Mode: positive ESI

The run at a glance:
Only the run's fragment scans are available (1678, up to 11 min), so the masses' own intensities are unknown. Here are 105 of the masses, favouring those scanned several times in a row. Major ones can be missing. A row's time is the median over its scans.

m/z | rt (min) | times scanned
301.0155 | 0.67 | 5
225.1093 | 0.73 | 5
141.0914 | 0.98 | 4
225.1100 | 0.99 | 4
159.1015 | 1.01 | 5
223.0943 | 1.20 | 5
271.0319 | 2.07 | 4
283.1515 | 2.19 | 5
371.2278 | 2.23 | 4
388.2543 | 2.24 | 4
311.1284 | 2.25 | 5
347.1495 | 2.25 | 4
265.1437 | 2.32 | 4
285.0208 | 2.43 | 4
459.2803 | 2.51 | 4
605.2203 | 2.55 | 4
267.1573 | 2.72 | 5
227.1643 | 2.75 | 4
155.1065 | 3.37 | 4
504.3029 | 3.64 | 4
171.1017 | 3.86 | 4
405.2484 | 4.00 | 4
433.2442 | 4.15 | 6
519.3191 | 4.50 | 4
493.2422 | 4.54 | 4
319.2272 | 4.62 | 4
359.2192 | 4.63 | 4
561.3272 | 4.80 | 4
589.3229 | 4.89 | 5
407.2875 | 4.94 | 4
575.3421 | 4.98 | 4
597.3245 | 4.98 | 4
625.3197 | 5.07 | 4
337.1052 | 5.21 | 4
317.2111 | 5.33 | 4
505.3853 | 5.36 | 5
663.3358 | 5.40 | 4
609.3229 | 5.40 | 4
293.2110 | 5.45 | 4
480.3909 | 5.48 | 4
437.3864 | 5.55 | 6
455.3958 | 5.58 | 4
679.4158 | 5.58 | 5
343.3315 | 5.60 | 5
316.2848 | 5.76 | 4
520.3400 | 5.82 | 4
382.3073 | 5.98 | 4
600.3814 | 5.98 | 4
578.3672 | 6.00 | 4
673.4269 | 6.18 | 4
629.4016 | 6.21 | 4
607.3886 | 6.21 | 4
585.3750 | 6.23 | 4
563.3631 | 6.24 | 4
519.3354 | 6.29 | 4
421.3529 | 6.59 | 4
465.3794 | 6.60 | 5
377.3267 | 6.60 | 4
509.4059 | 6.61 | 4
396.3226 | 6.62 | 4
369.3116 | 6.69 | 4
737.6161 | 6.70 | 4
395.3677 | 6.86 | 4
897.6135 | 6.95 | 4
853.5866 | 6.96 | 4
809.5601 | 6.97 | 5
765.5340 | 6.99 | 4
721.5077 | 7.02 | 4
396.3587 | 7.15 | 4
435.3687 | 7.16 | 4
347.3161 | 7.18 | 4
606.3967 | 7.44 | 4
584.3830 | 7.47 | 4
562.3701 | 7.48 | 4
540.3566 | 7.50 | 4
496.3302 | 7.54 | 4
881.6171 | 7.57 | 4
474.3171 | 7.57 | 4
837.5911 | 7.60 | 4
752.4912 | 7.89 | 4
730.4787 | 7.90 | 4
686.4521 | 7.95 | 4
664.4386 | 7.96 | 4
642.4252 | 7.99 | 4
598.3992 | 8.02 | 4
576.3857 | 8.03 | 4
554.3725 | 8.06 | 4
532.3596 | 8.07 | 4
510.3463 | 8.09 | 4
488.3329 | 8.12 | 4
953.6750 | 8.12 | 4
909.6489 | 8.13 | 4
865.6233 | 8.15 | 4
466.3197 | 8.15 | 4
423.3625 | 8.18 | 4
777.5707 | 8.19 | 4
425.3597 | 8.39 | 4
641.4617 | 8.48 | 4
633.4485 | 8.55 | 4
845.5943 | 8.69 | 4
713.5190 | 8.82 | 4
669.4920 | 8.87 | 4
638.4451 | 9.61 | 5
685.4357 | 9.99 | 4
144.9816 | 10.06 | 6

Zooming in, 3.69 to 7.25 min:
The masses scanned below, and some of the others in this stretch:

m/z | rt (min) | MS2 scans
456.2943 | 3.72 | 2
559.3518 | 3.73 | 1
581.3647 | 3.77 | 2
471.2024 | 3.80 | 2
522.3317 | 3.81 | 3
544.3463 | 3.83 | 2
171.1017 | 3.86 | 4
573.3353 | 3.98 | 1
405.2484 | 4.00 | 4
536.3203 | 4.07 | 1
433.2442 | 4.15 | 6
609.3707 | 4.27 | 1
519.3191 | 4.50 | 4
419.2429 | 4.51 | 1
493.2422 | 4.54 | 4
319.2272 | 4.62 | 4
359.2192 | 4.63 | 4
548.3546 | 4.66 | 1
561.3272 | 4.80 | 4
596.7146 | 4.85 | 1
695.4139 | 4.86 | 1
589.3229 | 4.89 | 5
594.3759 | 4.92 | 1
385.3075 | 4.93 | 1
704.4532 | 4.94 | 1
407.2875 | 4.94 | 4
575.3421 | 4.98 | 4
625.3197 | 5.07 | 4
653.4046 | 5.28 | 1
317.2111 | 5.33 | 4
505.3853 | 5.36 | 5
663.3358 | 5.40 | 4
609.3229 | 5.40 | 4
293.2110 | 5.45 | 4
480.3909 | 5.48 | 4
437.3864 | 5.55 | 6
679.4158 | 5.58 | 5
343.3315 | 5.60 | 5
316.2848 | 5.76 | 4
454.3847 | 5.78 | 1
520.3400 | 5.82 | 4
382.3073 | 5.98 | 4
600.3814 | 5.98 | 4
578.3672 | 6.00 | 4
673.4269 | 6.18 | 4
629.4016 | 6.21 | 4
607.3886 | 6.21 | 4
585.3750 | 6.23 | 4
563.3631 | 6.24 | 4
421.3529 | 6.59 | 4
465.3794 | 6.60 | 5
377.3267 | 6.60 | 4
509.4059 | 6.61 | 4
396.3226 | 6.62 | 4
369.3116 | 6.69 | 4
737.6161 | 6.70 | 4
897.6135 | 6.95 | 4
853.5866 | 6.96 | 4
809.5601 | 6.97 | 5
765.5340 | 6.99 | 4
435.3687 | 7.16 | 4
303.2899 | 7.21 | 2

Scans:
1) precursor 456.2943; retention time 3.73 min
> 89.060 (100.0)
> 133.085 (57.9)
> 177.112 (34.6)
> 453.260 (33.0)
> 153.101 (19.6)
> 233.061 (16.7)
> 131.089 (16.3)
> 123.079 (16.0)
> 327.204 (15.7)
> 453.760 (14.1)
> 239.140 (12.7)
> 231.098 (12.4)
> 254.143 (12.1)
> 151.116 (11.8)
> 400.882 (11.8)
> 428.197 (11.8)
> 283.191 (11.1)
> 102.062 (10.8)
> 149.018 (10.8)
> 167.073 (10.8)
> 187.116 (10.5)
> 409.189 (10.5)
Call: Ion formula probably C24H42NO7+. A better scan would help confirm this.

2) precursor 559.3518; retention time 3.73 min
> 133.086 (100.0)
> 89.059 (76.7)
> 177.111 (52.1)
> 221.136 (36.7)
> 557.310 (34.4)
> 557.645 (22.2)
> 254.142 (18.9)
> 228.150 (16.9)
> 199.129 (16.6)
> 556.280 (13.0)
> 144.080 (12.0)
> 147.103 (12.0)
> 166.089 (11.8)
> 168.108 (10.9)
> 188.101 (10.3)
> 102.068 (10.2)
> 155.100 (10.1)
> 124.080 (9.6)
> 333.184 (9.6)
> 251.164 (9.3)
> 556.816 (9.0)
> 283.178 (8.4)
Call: Ion formula probably C25H52NO12+. The selected precursor is its M+1 isotope peak.

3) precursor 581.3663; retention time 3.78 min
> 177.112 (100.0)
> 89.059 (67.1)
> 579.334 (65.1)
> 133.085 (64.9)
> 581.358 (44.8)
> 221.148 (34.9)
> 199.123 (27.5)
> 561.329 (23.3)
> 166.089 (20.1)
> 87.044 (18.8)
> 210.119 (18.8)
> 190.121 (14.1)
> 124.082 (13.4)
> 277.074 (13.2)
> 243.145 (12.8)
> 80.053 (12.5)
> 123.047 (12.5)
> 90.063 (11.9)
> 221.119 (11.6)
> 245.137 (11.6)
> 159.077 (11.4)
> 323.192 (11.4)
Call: Fragments with one fitting formula: 89.059 C4H9O2+, 87.044 C4H7O2+.

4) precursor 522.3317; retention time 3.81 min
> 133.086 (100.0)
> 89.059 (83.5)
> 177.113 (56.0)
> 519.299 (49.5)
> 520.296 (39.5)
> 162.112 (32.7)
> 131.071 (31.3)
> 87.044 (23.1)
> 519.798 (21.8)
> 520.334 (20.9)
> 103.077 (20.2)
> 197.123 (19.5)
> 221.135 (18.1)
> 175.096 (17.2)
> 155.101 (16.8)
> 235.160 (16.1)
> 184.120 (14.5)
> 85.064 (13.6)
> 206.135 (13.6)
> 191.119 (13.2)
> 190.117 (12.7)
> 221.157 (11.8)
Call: Fragments with one fitting formula: 133.086 C6H13O3+, 89.059 C4H9O2+, 87.044 C4H7O2+, 85.064 C5H9O+.

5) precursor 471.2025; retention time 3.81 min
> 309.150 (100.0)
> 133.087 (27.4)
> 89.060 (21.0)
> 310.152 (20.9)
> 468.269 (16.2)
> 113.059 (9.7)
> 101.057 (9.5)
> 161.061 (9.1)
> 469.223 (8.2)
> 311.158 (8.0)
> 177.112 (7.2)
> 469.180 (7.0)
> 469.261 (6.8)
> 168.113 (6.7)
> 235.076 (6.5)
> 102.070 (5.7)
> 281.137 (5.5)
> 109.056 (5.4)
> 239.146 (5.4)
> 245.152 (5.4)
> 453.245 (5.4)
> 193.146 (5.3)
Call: Mass differences fit C6H10O5 to 309.150. Composition C26H31O8+; not identified further. A better scan would help confirm this.

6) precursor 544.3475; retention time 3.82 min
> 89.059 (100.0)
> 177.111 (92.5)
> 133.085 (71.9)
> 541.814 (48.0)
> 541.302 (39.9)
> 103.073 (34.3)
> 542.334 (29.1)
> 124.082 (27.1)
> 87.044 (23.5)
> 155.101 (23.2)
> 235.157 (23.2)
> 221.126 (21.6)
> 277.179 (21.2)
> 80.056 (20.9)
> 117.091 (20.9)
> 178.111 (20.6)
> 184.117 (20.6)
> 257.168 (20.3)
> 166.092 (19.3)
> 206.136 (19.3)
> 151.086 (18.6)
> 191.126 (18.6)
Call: Ion formula probably C28H50NO9+.

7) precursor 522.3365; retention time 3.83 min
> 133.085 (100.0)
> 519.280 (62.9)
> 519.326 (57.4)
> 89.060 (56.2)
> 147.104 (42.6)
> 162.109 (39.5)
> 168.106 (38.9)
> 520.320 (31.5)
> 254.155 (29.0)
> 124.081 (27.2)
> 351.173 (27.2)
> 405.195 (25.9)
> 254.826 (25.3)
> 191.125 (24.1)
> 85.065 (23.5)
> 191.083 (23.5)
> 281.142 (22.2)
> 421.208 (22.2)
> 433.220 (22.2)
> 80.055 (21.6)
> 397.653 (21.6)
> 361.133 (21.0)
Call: Fragments with one fitting formula: 89.060 C4H9O2+, 85.065 C5H9O+.

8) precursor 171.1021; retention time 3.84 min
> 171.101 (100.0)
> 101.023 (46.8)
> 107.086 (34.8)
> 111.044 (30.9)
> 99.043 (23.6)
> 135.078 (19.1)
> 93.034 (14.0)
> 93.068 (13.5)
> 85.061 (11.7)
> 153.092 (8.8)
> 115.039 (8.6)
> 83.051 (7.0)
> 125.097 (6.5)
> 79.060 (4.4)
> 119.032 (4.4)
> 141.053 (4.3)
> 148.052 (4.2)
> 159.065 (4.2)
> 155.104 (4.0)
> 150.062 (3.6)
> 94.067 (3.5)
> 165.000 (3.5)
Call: Mass differences fit H2O to 153.092, CH2O2 to 125.097, C4H8 to 115.039, CH2O2 + H2O to 107.086. Ion C9H15O3+, likely [M+H]+ of C9H14O3; structure open. A better scan would help confirm this.
Chance of each structure for C9H14O3 [M+H]+:
- 0.10 4-methoxy-2-propyl-2,3-dihydropyran-6-one, CCCC1CC(OC)=CC(=O)O1
- 0.90 none of these

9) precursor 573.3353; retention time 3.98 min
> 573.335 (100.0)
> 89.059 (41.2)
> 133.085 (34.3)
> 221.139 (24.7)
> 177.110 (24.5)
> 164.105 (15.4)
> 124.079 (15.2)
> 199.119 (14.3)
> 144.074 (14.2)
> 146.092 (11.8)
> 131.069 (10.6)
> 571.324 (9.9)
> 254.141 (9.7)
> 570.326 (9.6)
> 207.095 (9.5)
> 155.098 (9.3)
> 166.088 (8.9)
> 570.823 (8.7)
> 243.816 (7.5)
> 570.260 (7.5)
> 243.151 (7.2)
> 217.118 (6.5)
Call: Fragments with one fitting formula: 146.092 C5H12N3O2+, 89.059 C4H9O2+.

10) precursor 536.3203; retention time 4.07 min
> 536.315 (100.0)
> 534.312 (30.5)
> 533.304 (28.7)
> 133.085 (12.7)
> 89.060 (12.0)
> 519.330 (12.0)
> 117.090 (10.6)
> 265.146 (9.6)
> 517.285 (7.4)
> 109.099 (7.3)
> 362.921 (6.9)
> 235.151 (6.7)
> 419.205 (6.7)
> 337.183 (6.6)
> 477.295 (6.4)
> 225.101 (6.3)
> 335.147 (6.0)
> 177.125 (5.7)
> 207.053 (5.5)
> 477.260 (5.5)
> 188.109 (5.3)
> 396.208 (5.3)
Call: Ion formula probably C27H47NNaO8+. This ion alone may not settle the call.

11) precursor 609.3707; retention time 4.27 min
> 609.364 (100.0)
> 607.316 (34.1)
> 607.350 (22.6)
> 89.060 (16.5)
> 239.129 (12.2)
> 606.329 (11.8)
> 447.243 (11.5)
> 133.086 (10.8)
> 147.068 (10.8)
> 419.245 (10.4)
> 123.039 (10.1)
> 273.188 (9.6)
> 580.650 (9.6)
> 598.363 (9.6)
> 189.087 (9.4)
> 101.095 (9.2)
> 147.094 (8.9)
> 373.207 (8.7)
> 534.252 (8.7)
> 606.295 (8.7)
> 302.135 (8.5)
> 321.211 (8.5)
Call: Fragments with one fitting formula: 133.086 C6H13O3+, 89.060 C4H9O2+.

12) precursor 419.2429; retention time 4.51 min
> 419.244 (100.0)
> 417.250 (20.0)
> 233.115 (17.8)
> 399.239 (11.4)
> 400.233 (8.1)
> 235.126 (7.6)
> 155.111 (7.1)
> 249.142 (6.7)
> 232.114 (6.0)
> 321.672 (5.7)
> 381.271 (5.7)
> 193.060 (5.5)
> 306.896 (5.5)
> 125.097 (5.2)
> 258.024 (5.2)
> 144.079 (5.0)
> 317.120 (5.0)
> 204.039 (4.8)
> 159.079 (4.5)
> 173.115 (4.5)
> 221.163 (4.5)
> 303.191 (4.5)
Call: Fragments with one fitting formula: 125.097 C8H13O+.

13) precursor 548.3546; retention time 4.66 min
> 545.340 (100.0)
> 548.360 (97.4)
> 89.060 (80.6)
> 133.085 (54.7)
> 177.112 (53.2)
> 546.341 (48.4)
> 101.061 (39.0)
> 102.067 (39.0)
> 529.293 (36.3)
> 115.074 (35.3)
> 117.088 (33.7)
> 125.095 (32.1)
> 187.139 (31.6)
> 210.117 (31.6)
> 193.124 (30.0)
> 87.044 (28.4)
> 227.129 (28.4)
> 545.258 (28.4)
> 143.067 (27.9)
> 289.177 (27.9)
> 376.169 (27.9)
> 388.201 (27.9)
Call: Fragments with one fitting formula: 89.060 C4H9O2+, 87.044 C4H7O2+.

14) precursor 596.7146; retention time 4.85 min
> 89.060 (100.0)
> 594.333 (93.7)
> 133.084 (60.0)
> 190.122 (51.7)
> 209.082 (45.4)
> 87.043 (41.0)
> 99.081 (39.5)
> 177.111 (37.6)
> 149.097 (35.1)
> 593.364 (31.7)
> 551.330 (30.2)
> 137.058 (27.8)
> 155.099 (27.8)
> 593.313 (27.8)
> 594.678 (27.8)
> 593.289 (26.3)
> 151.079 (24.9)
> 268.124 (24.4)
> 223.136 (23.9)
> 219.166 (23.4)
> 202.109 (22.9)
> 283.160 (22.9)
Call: Fragments with one fitting formula: 99.081 C6H11O+, 89.060 C4H9O2+, 87.043 C4H7O2+.

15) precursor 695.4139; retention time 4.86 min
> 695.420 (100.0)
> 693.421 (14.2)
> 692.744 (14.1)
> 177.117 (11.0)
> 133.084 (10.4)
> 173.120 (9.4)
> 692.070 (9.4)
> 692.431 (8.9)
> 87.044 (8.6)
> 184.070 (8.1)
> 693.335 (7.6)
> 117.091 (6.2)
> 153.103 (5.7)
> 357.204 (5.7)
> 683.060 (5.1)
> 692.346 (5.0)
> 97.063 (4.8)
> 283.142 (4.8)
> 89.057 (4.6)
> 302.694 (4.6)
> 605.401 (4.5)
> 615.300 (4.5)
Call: Fragments with one fitting formula: 117.091 C6H13O2+, 87.044 C4H7O2+.

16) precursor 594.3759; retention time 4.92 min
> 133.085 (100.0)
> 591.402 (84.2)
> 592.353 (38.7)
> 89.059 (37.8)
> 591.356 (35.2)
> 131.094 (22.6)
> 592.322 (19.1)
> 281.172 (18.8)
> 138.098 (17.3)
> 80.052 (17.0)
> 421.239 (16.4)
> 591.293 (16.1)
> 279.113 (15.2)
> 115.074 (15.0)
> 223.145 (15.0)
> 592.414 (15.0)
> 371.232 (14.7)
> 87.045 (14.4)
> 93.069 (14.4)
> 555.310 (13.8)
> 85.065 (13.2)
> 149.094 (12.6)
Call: Ion formula probably C29H54NO11+. The selected precursor is its M+2 isotope peak.

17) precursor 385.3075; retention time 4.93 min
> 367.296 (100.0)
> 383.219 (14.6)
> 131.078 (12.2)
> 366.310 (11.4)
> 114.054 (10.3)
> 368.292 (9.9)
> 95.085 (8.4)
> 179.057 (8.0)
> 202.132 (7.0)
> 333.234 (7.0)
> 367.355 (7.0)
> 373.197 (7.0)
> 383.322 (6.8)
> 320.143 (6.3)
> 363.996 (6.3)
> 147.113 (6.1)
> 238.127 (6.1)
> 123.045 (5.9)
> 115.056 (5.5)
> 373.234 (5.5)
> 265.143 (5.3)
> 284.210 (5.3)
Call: Mass differences fit H2O to 367.296. Ion formula probably C21H41N2O4+. A better scan would help confirm this.

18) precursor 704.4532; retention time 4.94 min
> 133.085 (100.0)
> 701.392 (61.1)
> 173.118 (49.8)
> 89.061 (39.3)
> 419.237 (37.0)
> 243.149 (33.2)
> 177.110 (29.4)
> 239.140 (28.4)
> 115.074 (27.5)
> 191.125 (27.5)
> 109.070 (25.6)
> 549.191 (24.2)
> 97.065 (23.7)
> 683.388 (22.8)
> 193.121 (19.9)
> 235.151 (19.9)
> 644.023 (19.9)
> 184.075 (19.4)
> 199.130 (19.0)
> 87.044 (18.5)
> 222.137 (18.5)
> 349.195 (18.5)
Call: Fragments with one fitting formula: 97.065 C6H9O+, 87.044 C4H7O2+.

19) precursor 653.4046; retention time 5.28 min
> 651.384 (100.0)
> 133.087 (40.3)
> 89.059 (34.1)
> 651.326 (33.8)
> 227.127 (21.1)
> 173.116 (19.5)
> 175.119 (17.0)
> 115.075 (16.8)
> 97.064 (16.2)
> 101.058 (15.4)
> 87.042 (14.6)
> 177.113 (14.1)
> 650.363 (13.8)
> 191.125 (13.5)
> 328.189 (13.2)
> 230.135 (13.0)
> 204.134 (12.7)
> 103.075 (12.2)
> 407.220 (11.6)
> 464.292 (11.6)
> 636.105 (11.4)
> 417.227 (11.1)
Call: Fragments with one fitting formula: 103.075 C5H11O2+.

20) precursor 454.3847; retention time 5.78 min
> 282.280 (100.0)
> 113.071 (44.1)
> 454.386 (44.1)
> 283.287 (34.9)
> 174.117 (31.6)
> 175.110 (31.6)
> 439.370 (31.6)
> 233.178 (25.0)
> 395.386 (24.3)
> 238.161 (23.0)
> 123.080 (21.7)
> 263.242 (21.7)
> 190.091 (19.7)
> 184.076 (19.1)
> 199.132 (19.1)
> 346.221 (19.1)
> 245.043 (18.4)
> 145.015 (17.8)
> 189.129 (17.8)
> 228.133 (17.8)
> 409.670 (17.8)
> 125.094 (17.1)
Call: Fragments with one fitting formula: 123.080 C8H11O+, 113.071 C5H9N2O+.

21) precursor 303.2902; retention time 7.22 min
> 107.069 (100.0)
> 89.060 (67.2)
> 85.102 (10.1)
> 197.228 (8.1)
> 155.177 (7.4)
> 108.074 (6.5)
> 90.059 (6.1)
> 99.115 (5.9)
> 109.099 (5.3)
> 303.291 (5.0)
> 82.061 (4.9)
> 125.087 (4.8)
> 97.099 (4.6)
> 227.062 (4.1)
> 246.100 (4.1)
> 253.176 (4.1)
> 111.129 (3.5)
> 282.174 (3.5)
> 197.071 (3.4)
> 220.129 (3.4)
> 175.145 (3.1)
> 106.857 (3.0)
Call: Ion formula probably C18H39O3+. A better scan would help confirm this.
Chance of each structure for C18H38O3 [M+H]+:
- 0.10 2-(2-tetradecoxyethoxy)ethanol, CCCCCCCCCCCCCCOCCOCCO
- 0.06 2-methoxy-3-tetradecoxypropan-1-ol, CCCCCCCCCCCCCCOCC(CO)OC
- 0.05 2-(2-tetradecan-4-yloxyethoxy)ethanol, CCCCCCCCCCC(CCC)OCCOCCO
- 0.03 2-(2-tetradecan-7-yloxyethoxy)ethanol, CCCCCCCC(CCCCCC)OCCOCCO
- 0.03 2-[2-(8-ethyldodecan-6-yloxy)ethoxy]ethanol, CCCCCC(CC(CC)CCCC)OCCOCCO
- 0.73 none of these

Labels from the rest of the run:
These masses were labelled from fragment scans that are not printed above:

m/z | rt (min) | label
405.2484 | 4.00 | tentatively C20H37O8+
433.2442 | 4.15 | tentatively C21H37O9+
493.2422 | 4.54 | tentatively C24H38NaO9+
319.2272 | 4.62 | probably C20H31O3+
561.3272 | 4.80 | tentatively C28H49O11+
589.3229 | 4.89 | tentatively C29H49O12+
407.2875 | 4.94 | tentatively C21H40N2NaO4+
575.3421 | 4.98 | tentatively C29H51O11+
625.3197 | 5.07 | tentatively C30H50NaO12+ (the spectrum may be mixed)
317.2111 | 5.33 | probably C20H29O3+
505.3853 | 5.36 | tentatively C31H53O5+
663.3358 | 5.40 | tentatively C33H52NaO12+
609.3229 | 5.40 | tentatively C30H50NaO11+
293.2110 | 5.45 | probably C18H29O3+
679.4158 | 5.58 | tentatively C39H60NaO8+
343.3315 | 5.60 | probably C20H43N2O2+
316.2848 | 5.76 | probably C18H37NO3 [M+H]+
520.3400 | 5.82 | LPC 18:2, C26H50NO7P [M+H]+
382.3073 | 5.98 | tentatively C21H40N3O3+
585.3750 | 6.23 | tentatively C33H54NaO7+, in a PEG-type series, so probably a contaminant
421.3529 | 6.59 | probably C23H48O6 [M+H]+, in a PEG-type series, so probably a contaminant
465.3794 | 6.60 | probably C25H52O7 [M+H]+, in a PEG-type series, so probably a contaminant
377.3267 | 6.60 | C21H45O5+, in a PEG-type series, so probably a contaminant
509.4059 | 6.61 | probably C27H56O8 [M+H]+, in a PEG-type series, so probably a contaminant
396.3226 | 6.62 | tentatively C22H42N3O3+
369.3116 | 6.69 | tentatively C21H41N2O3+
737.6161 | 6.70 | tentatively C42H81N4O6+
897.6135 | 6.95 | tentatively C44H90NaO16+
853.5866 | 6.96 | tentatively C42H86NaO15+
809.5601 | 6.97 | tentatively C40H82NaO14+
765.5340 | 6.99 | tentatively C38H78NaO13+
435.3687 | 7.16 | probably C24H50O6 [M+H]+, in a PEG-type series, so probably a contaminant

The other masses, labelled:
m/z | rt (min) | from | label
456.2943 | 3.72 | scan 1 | tentatively C24H42NO7+
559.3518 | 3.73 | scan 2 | perhaps an isotope peak of C25H52NO12+, in a PEG-type series, so probably a contaminant
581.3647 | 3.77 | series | likely a PEG-type polymer or detergent, in a series with steps of C2H4O
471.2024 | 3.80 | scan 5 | probably C26H31O8+
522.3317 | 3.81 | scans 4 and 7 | unassigned
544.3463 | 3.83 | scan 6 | tentatively C28H50NO9+
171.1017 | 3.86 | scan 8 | probably C9H14O3 [M+H]+
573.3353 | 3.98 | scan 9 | unassigned
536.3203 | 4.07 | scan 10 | tentatively C27H47NNaO8+
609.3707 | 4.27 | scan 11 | unassigned
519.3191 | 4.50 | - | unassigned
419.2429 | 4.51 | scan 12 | unassigned
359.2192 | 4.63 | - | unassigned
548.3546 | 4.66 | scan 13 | unassigned
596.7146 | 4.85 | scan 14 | unassigned
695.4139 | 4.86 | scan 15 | unassigned
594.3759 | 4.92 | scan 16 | perhaps an isotope peak of C29H54NO11+
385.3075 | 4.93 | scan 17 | tentatively C21H41N2O4+
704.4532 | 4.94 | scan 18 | unassigned
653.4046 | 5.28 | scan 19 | unassigned
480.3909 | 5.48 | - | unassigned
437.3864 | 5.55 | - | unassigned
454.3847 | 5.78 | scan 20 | unassigned
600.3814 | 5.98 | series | likely a PEG-type polymer or detergent, in a series with steps of C2H4O
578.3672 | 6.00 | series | likely a PEG-type polymer or detergent, in a series with steps of C2H4O
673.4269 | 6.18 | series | likely a PEG-type polymer or detergent, in a series with steps of C2H4O
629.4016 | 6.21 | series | likely a PEG-type polymer or detergent, in a series with steps of C2H4O
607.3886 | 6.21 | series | likely a PEG-type polymer or detergent, in a series with steps of C2H4O
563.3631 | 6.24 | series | likely a PEG-type polymer or detergent, in a series with steps of C2H4O
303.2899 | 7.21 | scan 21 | tentatively C18H39O3+